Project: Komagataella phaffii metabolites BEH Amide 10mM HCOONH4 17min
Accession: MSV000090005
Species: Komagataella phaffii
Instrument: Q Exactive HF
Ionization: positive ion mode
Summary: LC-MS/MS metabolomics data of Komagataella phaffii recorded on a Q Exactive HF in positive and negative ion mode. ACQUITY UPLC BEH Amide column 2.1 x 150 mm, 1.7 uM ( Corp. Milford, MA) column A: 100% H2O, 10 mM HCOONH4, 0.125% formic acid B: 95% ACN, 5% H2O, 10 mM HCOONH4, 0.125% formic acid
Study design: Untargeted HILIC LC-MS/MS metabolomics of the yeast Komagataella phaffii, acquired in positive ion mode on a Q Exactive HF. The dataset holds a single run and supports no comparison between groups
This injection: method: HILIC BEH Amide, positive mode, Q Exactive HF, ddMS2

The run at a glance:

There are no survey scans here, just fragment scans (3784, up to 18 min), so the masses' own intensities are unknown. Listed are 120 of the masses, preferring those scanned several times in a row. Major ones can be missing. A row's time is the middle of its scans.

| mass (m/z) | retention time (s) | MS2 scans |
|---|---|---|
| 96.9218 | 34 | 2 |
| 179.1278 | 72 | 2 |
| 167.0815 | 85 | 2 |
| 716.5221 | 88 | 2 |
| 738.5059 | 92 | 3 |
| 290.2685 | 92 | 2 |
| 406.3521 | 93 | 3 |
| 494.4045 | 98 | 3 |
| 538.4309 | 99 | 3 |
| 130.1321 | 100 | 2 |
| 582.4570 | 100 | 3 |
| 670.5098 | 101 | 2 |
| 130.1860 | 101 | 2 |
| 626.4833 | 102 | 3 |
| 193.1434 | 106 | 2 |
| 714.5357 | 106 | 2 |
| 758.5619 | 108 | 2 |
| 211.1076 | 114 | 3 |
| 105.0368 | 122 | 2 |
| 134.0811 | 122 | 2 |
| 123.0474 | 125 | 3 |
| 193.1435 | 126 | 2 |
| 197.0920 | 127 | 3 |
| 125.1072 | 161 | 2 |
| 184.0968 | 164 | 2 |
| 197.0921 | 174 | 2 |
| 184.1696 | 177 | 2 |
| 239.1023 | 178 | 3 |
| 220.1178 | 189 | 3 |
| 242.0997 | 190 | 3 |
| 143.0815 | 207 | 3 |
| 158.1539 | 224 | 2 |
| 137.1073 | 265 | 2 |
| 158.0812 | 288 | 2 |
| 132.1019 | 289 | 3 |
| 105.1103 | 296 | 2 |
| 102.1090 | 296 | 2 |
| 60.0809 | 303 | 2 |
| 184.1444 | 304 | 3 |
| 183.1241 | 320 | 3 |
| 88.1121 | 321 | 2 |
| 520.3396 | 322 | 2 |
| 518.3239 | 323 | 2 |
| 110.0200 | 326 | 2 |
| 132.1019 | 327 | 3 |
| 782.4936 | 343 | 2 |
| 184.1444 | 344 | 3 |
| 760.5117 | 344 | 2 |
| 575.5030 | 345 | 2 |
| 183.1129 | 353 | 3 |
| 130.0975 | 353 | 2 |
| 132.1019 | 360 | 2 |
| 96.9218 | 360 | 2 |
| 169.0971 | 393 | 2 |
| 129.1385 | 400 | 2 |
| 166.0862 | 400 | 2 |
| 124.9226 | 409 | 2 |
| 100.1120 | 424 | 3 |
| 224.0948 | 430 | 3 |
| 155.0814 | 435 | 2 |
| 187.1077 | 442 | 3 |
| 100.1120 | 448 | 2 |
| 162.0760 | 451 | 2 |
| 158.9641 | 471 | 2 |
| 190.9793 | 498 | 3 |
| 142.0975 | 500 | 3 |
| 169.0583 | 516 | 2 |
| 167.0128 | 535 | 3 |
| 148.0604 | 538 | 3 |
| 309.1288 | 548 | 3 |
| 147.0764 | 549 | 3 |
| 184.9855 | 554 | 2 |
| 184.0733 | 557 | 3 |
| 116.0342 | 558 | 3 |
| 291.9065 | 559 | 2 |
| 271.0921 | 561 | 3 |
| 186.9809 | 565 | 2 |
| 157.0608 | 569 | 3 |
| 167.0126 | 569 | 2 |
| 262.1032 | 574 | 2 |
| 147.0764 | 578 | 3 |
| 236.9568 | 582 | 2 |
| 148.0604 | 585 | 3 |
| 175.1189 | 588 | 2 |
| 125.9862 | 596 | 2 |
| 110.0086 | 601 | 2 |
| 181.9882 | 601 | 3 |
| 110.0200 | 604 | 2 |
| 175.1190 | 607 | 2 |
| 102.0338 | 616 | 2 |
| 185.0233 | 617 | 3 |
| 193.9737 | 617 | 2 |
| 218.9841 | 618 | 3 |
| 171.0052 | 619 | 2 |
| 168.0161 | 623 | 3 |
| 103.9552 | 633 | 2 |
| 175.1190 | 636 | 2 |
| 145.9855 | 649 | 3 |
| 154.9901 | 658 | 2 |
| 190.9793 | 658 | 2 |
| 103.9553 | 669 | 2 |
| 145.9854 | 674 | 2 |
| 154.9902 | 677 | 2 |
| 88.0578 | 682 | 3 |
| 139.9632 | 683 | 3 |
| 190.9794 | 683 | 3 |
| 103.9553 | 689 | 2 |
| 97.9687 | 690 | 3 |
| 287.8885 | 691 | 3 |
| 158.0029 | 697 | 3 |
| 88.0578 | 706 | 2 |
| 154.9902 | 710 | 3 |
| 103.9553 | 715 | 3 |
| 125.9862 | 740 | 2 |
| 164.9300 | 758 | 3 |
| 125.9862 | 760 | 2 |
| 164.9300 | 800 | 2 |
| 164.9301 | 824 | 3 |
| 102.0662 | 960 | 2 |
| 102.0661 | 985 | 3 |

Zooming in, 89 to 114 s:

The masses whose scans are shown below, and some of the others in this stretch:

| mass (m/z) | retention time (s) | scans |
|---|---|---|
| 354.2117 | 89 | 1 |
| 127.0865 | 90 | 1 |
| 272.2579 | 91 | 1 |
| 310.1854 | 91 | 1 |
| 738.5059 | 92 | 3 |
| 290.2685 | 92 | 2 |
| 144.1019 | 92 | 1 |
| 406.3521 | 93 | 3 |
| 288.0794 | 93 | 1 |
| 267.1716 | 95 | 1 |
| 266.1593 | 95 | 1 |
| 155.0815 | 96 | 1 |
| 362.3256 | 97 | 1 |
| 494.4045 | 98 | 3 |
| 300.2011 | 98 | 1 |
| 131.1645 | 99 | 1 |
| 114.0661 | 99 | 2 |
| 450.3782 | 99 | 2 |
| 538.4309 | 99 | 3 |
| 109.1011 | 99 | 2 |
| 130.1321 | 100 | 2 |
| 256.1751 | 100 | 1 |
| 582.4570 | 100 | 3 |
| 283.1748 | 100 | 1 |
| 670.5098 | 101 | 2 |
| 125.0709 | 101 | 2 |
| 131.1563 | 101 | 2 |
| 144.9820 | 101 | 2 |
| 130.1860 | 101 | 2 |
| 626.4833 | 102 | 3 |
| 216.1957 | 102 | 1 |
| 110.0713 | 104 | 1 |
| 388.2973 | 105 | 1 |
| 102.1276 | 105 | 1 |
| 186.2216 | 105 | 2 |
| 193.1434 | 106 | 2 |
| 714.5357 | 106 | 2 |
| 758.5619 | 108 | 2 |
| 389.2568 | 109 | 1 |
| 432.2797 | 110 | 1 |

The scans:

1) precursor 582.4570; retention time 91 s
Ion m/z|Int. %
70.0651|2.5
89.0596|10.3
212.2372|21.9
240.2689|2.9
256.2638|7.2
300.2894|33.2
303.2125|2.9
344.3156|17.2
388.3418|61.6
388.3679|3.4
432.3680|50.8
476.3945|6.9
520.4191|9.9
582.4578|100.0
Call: Precursor ion composition C30H64NO9+; no structure assigned.
Peaks: m/z 582.4578 precursor; m/z 520.4191 C28H58NO7+ (C2H6O2 lost); m/z 476.3945 C26H54NO6+; m/z 432.3680 C24H50NO5+; m/z 388.3418 C22H46NO4+; m/z 344.3156 C20H42NO3+; m/z 300.2894 C18H38NO2+; m/z 256.2638 C16H34NO+; m/z 240.2689 C16H34N+; m/z 212.2372 C14H30N+; m/z 89.0596 C4H9O2+

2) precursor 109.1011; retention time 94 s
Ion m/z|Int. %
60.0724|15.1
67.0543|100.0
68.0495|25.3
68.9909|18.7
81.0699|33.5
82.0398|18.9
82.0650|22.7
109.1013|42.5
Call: Tentative composition C8H13+. This scan alone may not settle the call. Confidence 0.76.
Peaks: m/z 109.1013 precursor; m/z 81.0699 C6H9+ (C2H4 lost); m/z 67.0543 C5H7+ (C3H6 lost)

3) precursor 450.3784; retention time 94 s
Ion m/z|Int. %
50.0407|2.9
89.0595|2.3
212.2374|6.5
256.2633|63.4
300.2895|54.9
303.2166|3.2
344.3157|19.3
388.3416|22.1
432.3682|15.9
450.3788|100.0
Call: Ion C24H52NO6+, likely [M+H]+ of C24H51NO6; structure open. Confidence 0.95.
Ranked candidates for C24H51NO6 [M+H]+: CCCCCCCCCCCCN(CCOCCOCCO)CCOCCOCCO 16%; CCCCCCCCCCCCN(CCOCCO)CCOCCOCCOCCO (in silico) 15%; none of these 69%
Peaks: m/z 450.3788 precursor; m/z 432.3682 C24H50NO5+ (H2O lost); m/z 388.3416 C22H46NO4+ (C2H6O2 lost); m/z 344.3157 C20H42NO3+; m/z 300.2895 C18H38NO2+; m/z 256.2633 C16H34NO+; m/z 212.2374 C14H30N+

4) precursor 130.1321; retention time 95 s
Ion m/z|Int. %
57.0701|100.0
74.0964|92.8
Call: Fragments with one fitting formula: 74.0964 C4H12N+, 57.0701 C4H9+. Formula: undetermined. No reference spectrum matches.

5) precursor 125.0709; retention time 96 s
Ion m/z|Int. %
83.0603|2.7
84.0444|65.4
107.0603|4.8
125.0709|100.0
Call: The ion is C6H9N2O+. Confidence 1.00.
Peaks: m/z 125.0709 precursor; m/z 107.0603 C6H7N2+ (H2O lost); m/z 84.0444 C4H6NO+ (C2H3N lost); m/z 83.0603 C4H7N2+ (C2H2O lost)

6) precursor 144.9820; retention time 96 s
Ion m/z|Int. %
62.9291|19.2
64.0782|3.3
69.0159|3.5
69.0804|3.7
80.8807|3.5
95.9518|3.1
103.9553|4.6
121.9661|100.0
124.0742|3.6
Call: Reads as inorganic or metal-containing ion. Confidence 0.80.

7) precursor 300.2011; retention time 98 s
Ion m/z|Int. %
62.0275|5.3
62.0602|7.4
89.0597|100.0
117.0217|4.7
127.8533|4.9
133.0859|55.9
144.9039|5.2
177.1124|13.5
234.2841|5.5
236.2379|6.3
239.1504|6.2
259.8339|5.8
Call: [M+NH4]+ of C12H26O7, probably Hexaethylene glycol, OCCOCCOCCOCCOCCOCCO. Confidence 0.89.
Ranked candidates for C12H26O7 [M+NH4]+: Hexaethylene glycol, OCCOCCOCCOCCOCCOCCO 89%; none of these 11%
Peaks: m/z 133.0859 C6H13O3+ (piece *CCOCCOCCO); m/z 89.0597 C4H9O2+ (piece *CCOCCO)

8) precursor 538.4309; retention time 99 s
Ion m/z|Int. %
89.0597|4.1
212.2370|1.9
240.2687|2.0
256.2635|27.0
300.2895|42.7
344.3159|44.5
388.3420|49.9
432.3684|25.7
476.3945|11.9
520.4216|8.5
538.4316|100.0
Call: [M+H]+ of C28H59NO8; probably CCCCCCCCCCCCN(CCOCCOCCOCCO)CCOCCOCCOCCO or a near isomer. Confidence 0.73.
Peaks: m/z 538.4316 precursor; m/z 520.4216 C28H58NO7+ (H2O lost); m/z 476.3945 C26H54NO6+ (C2H6O2 lost); m/z 432.3684 C24H50NO5+; m/z 388.3420 C22H46NO4+; m/z 344.3159 C20H42NO3+; m/z 300.2895 C18H38NO2+; m/z 256.2635 C16H34NO+; m/z 240.2687 C16H34N+

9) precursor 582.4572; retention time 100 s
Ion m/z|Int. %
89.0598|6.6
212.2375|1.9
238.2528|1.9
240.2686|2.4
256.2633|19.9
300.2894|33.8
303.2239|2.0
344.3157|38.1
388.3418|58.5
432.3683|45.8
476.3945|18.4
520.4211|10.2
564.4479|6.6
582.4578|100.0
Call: Losses from the precursor: H2O to 564.4479. Candidate ion formulas, none certain: C30H64NO9+ 0.87. The first would be C30H63NO9 as [M+H]+. Under C30H64NO9+: assigned ions: 564.4479 C30H62NO8+, 520.4211 C28H58NO7+, 476.3945 C26H54NO6+, 432.3683 C24H50NO5+, 388.3418 C22H46NO4+, 344.3157 C20H42NO3+, 300.2894 C18H38NO2+, 256.2633 C16H34NO+, 240.2686 C16H34N+, 89.0598 C4H9O2+. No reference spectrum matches.

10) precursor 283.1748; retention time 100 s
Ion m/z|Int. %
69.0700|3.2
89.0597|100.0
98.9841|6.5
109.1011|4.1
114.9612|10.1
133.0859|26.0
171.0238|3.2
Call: Comes out with scan 7, and together they fit one molecule, C12H26O7, as [M+NH4]+ there and [M+H]+ here. Tentatively Hexaethylene glycol, OCCOCCOCCOCCOCCOCCO (C12H26O7, [M+H]+). Confidence 0.66. Likely class: Organooxygen compounds.
Ranked candidates for C12H26O7 [M+H]+: Hexaethylene glycol, OCCOCCOCCOCCOCCOCCO 66%; none of these 34%
Peaks: m/z 133.0859 C6H13O3+; m/z 109.1011 C8H13+; m/z 89.0597 C4H9O2+

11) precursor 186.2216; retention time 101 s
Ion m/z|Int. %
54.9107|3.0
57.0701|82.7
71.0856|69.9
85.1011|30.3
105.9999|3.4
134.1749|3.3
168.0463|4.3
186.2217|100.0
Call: The ion is C12H28N+. Confidence 1.00. Likely class: Organonitrogen compounds.
Peaks: m/z 186.2217 precursor; m/z 85.1011 C6H13+; m/z 71.0856 C5H11+; m/z 57.0701 C4H9+

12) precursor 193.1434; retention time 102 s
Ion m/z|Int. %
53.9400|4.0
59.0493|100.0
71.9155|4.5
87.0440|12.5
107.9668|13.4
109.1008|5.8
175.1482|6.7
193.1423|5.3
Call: Ion C9H21O4+, likely [M+H]+ of C9H20O4; structure open. Confidence 0.94.
Ranked candidates for C9H20O4 [M+H]+: 2-[2-(2-hydroxypropoxy)propoxy]propan-1-ol, CC(O)COC(C)COC(C)CO 10%; 3-[3-(3-hydroxypropoxy)propoxy]propan-1-ol, OCCCOCCCOCCCO 10%; 1-[2-(2-hydroxypropoxy)propoxy]propan-2-ol, CC(O)COCC(C)OCC(C)O 5%; none of these 75%
Peaks: m/z 193.1423 precursor; m/z 109.1008 C8H13+; m/z 87.0440 C4H7O2+; m/z 59.0493 C3H7O+

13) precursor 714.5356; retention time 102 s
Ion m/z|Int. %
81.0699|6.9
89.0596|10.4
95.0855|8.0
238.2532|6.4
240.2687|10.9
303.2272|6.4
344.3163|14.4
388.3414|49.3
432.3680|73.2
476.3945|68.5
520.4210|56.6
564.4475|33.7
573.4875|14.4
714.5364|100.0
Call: Tentative composition C36H76NO12+. Confidence 0.61.
Ranked candidates for C36H75NO12 [M+H]+: CCCCCCCCCCCCN(CCOCCOCCOCCOCCOCCO)CCOCCOCCOCCOCCOCCO (in silico) 16%; none of these 84%
Peaks: m/z 714.5364 precursor; m/z 564.4475 C30H62NO8+; m/z 520.4210 C28H58NO7+; m/z 476.3945 C26H54NO6+; m/z 432.3680 C24H50NO5+; m/z 388.3414 C22H46NO4+; m/z 344.3163 C20H42NO3+; m/z 240.2687 C16H34N+; m/z 238.2532 C16H32N+; m/z 95.0855 C7H11+; m/z 89.0596 C4H9O2+; m/z 81.0699 C6H9+

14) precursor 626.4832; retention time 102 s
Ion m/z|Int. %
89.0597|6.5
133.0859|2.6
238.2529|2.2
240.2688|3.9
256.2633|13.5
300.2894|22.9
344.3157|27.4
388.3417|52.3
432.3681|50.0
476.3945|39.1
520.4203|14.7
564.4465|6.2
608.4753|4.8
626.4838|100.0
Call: Candidate ion formulas, none certain: C32H68NO10+ 0.72. Under C32H68NO10+: assigned product ions: 608.4753 C32H66NO9+, 564.4465 C30H62NO8+, 520.4203 C28H58NO7+, 476.3945 C26H54NO6+, 432.3681 C24H50NO5+, 388.3417 C22H46NO4+, 344.3157 C20H42NO3+, 300.2894 C18H38NO2+, 256.2633 C16H34NO+, 240.2688 C16H34N+, 238.2529 C16H32N+, 133.0859 C6H13O3+, 89.0597 C4H9O2+. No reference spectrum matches.

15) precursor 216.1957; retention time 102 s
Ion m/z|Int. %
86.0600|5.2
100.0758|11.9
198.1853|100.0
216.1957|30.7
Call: Ion C12H26NO2+, likely [M+H]+ of C12H25NO2; structure open. Confidence 0.98.
Peaks: m/z 216.1957 precursor; m/z 198.1853 C12H24NO+ (H2O lost); m/z 100.0758 C5H10NO+; m/z 86.0600 C4H8NO+

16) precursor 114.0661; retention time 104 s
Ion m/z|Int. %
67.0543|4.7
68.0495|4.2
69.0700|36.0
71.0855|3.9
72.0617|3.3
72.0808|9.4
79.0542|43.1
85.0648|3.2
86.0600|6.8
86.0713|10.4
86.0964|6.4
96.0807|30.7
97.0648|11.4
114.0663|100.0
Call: The ion is C4H8N3O+. This scan alone may not settle the call.

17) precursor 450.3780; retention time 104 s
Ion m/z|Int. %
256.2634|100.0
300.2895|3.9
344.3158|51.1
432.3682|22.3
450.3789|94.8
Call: Ion C24H52NO6+, likely [M+H]+ of C24H51NO6; structure open. Confidence 0.90.
Ranked candidates for C24H51NO6 [M+H]+: CCCCCCCCCCCCN(CCOCCOCCO)CCOCCOCCO 16%; CCCCCCCCCCCCN(CCOCCO)CCOCCOCCOCCO (in silico) 15%; none of these 69%
Peaks: m/z 450.3789 precursor; m/z 432.3682 C24H50NO5+ (H2O lost); m/z 344.3158 C20H42NO3+; m/z 256.2634 C16H34NO+

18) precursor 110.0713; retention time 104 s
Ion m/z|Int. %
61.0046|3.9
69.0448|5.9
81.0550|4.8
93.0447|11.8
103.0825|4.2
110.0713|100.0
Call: The ion is C5H8N3+. Confidence 1.00.
Peaks: m/z 110.0713 precursor; m/z 93.0447 C5H5N2+ (NH3 lost); m/z 69.0448 C3H5N2+ (C2H3N lost)

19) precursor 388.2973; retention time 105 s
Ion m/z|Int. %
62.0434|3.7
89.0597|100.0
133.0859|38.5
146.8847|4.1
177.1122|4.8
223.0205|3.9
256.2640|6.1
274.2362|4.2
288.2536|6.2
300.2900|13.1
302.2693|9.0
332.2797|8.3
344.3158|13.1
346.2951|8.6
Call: Fragments with one fitting formula: 133.0859 C6H13O3+, 89.0597 C4H9O2+. Commonly read as 133.0859 (polyethylene glycol unit), 89.0597 (polyethylene glycol unit), though other structures fit. Formula: undetermined. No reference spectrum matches.

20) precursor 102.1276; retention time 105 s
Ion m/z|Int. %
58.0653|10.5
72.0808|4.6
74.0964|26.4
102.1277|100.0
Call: Ion C6H16N+, likely [M+H]+ of C6H15N; structure open. Confidence 0.92. Likely class: Organonitrogen compounds.
Ranked candidates for C6H15N [M+H]+: Triethylamine, CCN(CC)CC 45%; none of these 55%
Peaks: m/z 102.1277 precursor; m/z 74.0964 C4H12N+ (C2H4 lost); m/z 72.0808 C4H10N+ (C2H6 lost); m/z 58.0653 C3H8N+ (C3H8 lost)

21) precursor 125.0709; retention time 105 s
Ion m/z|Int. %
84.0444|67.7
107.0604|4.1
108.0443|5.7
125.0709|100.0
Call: The ion is C6H9N2O+. Confidence 1.00.
Peaks: m/z 125.0709 precursor; m/z 108.0443 C6H6NO+ (NH3 lost); m/z 107.0604 C6H7N2+ (H2O lost); m/z 84.0444 C4H6NO+ (C2H3N lost)

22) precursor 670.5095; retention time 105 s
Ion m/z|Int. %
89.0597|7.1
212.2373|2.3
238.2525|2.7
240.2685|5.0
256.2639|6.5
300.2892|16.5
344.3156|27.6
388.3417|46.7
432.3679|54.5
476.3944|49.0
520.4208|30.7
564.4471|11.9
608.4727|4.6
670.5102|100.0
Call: Candidate ion formulas, none certain: C34H72NO11+ 0.73. Under C34H72NO11+: fragments: 608.4727 C32H66NO9+, 564.4471 C30H62NO8+, 520.4208 C28H58NO7+, 476.3944 C26H54NO6+, 432.3679 C24H50NO5+, 388.3417 C22H46NO4+, 344.3156 C20H42NO3+, 300.2892 C18H38NO2+, 256.2639 C16H34NO+, 240.2685 C16H34N+, 238.2525 C16H32N+, 212.2373 C14H30N+, 89.0597 C4H9O2+. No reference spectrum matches.

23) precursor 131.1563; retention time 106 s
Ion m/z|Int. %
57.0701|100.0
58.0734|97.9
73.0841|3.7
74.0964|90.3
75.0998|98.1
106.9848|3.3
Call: Fragments with one fitting formula: 57.0701 C4H9+. Formula: undetermined. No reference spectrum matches.

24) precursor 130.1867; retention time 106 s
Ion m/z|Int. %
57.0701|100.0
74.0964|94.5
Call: Formula: undetermined. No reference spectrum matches.

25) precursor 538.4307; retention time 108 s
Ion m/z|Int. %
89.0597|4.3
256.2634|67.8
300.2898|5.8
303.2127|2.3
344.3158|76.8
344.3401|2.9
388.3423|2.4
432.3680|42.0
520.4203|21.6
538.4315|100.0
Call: Tentative composition C28H60NO8+. Confidence 0.69.
Ranked candidates for C28H59NO8 [M+H]+: CCCCCCCCCCCCN(CCOCCOCCOCCO)CCOCCOCCOCCO 20%; CCCCCCCCCCCCN(CCOCCO)CCOCCOCCOCCOCCOCCO (in silico) 6%; none of these 74%
Peaks: m/z 538.4315 precursor; m/z 520.4203 C28H58NO7+ (H2O lost); m/z 432.3680 C24H50NO5+; m/z 344.3158 C20H42NO3+; m/z 300.2898 C18H38NO2+; m/z 256.2634 C16H34NO+

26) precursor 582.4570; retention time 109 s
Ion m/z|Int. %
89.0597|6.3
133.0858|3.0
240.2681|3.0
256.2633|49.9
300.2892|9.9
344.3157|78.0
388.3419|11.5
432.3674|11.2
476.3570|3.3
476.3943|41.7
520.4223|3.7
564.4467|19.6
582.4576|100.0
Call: Level 4: C30H63NO9 | [M+H]+.
Peaks: m/z 582.4576 precursor; m/z 564.4467 C30H62NO8+ (H2O lost); m/z 520.4223 C28H58NO7+ (C2H6O2 lost); m/z 476.3943 C26H54NO6+; m/z 432.3674 C24H50NO5+; m/z 388.3419 C22H46NO4+; m/z 344.3157 C20H42NO3+; m/z 300.2892 C18H38NO2+; m/z 256.2633 C16H34NO+; m/z 89.0597 C4H9O2+

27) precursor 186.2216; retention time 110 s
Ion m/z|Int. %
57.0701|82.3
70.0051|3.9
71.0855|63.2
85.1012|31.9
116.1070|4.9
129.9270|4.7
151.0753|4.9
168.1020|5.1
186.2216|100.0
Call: The ion is C12H28N+. Confidence 1.00.
Peaks: m/z 186.2216 precursor; m/z 85.1012 C6H13+; m/z 71.0855 C5H11+; m/z 57.0701 C4H9+

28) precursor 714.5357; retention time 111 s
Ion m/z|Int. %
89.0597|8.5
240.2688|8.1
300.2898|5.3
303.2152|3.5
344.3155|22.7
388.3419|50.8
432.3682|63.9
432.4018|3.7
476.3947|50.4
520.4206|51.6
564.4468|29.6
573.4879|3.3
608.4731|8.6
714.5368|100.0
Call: Tentative composition C36H76NO12+. Confidence 0.61.
Ranked candidates for C36H75NO12 [M+H]+: CCCCCCCCCCCCN(CCOCCOCCOCCOCCOCCO)CCOCCOCCOCCOCCOCCO (in silico) 16%; none of these 84%
Peaks: m/z 714.5368 precursor; m/z 608.4731 C32H66NO9+; m/z 564.4468 C30H62NO8+; m/z 520.4206 C28H58NO7+; m/z 476.3947 C26H54NO6+; m/z 432.3682 C24H50NO5+; m/z 388.3419 C22H46NO4+; m/z 344.3155 C20H42NO3+; m/z 300.2898 C18H38NO2+; m/z 240.2688 C16H34N+; m/z 89.0597 C4H9O2+

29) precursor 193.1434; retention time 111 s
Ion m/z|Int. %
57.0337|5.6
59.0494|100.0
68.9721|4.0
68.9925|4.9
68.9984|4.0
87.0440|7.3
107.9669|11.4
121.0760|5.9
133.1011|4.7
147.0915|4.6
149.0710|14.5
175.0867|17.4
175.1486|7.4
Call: Ion C9H21O4+, likely [M+H]+ of C9H20O4; structure open. Confidence 0.79.
Ranked candidates for C9H20O4 [M+H]+: 2-[2-(2-hydroxypropoxy)propoxy]propan-1-ol, CC(O)COC(C)COC(C)CO 16%; CC(CO)OCCCOCCCO (in silico) 3%; none of these 81%
Peaks: m/z 87.0440 C4H7O2+; m/z 59.0494 C3H7O+; m/z 57.0337 C3H5O+

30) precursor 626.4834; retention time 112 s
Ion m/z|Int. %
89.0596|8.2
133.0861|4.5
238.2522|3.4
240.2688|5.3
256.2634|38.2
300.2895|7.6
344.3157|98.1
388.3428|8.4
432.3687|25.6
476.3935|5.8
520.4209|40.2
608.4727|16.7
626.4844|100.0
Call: Tentative composition C32H68NO10+. Confidence 0.61.
Ranked candidates for C32H67NO10 [M+H]+: CCCCCCCCCCCCN(CCOCCOCCO)CCOCCOCCOCCOCCOCCOCCO (in silico) 19%; none of these 81%
Peaks: m/z 626.4844 precursor; m/z 608.4727 C32H66NO9+ (H2O lost); m/z 520.4209 C28H58NO7+; m/z 476.3935 C26H54NO6+; m/z 432.3687 C24H50NO5+; m/z 388.3428 C22H46NO4+; m/z 344.3157 C20H42NO3+; m/z 300.2895 C18H38NO2+; m/z 256.2634 C16H34NO+; m/z 240.2688 C16H34N+; m/z 133.0861 C6H13O3+; m/z 89.0596 C4H9O2+

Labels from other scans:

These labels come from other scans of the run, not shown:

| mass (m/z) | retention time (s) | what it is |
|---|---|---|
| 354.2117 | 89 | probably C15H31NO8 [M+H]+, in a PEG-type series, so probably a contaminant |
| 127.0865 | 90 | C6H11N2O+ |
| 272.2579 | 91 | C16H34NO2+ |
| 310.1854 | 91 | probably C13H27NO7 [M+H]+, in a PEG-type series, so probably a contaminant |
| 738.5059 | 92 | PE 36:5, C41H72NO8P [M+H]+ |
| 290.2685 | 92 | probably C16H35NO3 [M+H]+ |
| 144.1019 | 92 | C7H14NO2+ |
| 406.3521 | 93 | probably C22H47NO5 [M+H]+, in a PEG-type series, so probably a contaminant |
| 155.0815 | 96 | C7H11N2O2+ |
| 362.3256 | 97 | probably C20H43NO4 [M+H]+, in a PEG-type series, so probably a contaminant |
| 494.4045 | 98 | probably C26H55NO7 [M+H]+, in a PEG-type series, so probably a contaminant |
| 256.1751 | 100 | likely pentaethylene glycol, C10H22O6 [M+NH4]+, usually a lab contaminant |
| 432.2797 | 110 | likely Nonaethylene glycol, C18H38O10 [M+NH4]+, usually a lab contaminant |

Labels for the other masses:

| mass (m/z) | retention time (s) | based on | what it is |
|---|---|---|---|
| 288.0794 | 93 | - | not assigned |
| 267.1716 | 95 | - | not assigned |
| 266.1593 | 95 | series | probably an ethoxylated polymer, in a series with steps of C2H4O |
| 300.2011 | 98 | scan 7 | likely Hexaethylene glycol, C12H26O7 [M+NH4]+, usually a lab contaminant |
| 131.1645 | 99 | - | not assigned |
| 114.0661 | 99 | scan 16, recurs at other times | probably C4H8N3O+ (perhaps background, or a peak's tail) |
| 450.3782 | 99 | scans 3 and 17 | probably C24H51NO6 [M+H]+, in a PEG-type series, so probably a contaminant |
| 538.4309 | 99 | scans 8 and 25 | likely CCCCCCCCCCCCN(CCOCCOCCOCCO)CCOCCOCCOCCO or an isomer, C28H59NO8 [M+H]+, usually a lab contaminant |
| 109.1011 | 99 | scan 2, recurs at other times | tentatively C8H13+ (perhaps background, or a peak's tail) |
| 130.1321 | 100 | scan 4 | not assigned |
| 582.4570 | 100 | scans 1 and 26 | probably C30H63NO9 [M+H]+, in a PEG-type series, so probably a contaminant |
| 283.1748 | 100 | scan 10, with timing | probably [M+H]+ of the molecule that gives 300.2011 (likely Hexaethylene glycol), usually a lab contaminant |
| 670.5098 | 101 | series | probably an ethoxylated polymer, in a series with steps of C2H4O |
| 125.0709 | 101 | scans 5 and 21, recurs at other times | C6H9N2O+ (perhaps background, or a peak's tail) |
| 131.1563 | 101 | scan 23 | not assigned |
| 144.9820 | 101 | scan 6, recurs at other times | probably an inorganic or metal-containing ion (perhaps background, or a peak's tail) |
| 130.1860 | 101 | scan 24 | not assigned |
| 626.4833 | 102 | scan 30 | tentatively C32H68NO10+, in a PEG-type series, so probably a contaminant |
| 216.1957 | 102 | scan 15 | probably C12H25NO2 [M+H]+ |
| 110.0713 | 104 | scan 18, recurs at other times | C5H8N3+ (perhaps background, or a peak's tail) |
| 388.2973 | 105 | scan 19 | not assigned |
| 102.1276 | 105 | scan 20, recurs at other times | probably C6H15N [M+H]+ (perhaps background, or a peak's tail) |
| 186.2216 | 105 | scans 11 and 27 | C12H28N+ |
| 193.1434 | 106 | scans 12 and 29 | probably C9H20O4 [M+H]+ |
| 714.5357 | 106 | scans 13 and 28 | tentatively C36H76NO12+, in a PEG-type series, so probably a contaminant |
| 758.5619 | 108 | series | probably an ethoxylated polymer, in a series with steps of C2H4O |
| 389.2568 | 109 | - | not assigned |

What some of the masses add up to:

- At 98 s, 2 masses probably come from one molecule, likely Hexaethylene glycol (C12H26O7), usually a lab contaminant: 300.2011 [M+NH4]+ and 283.1748 [M+H]+.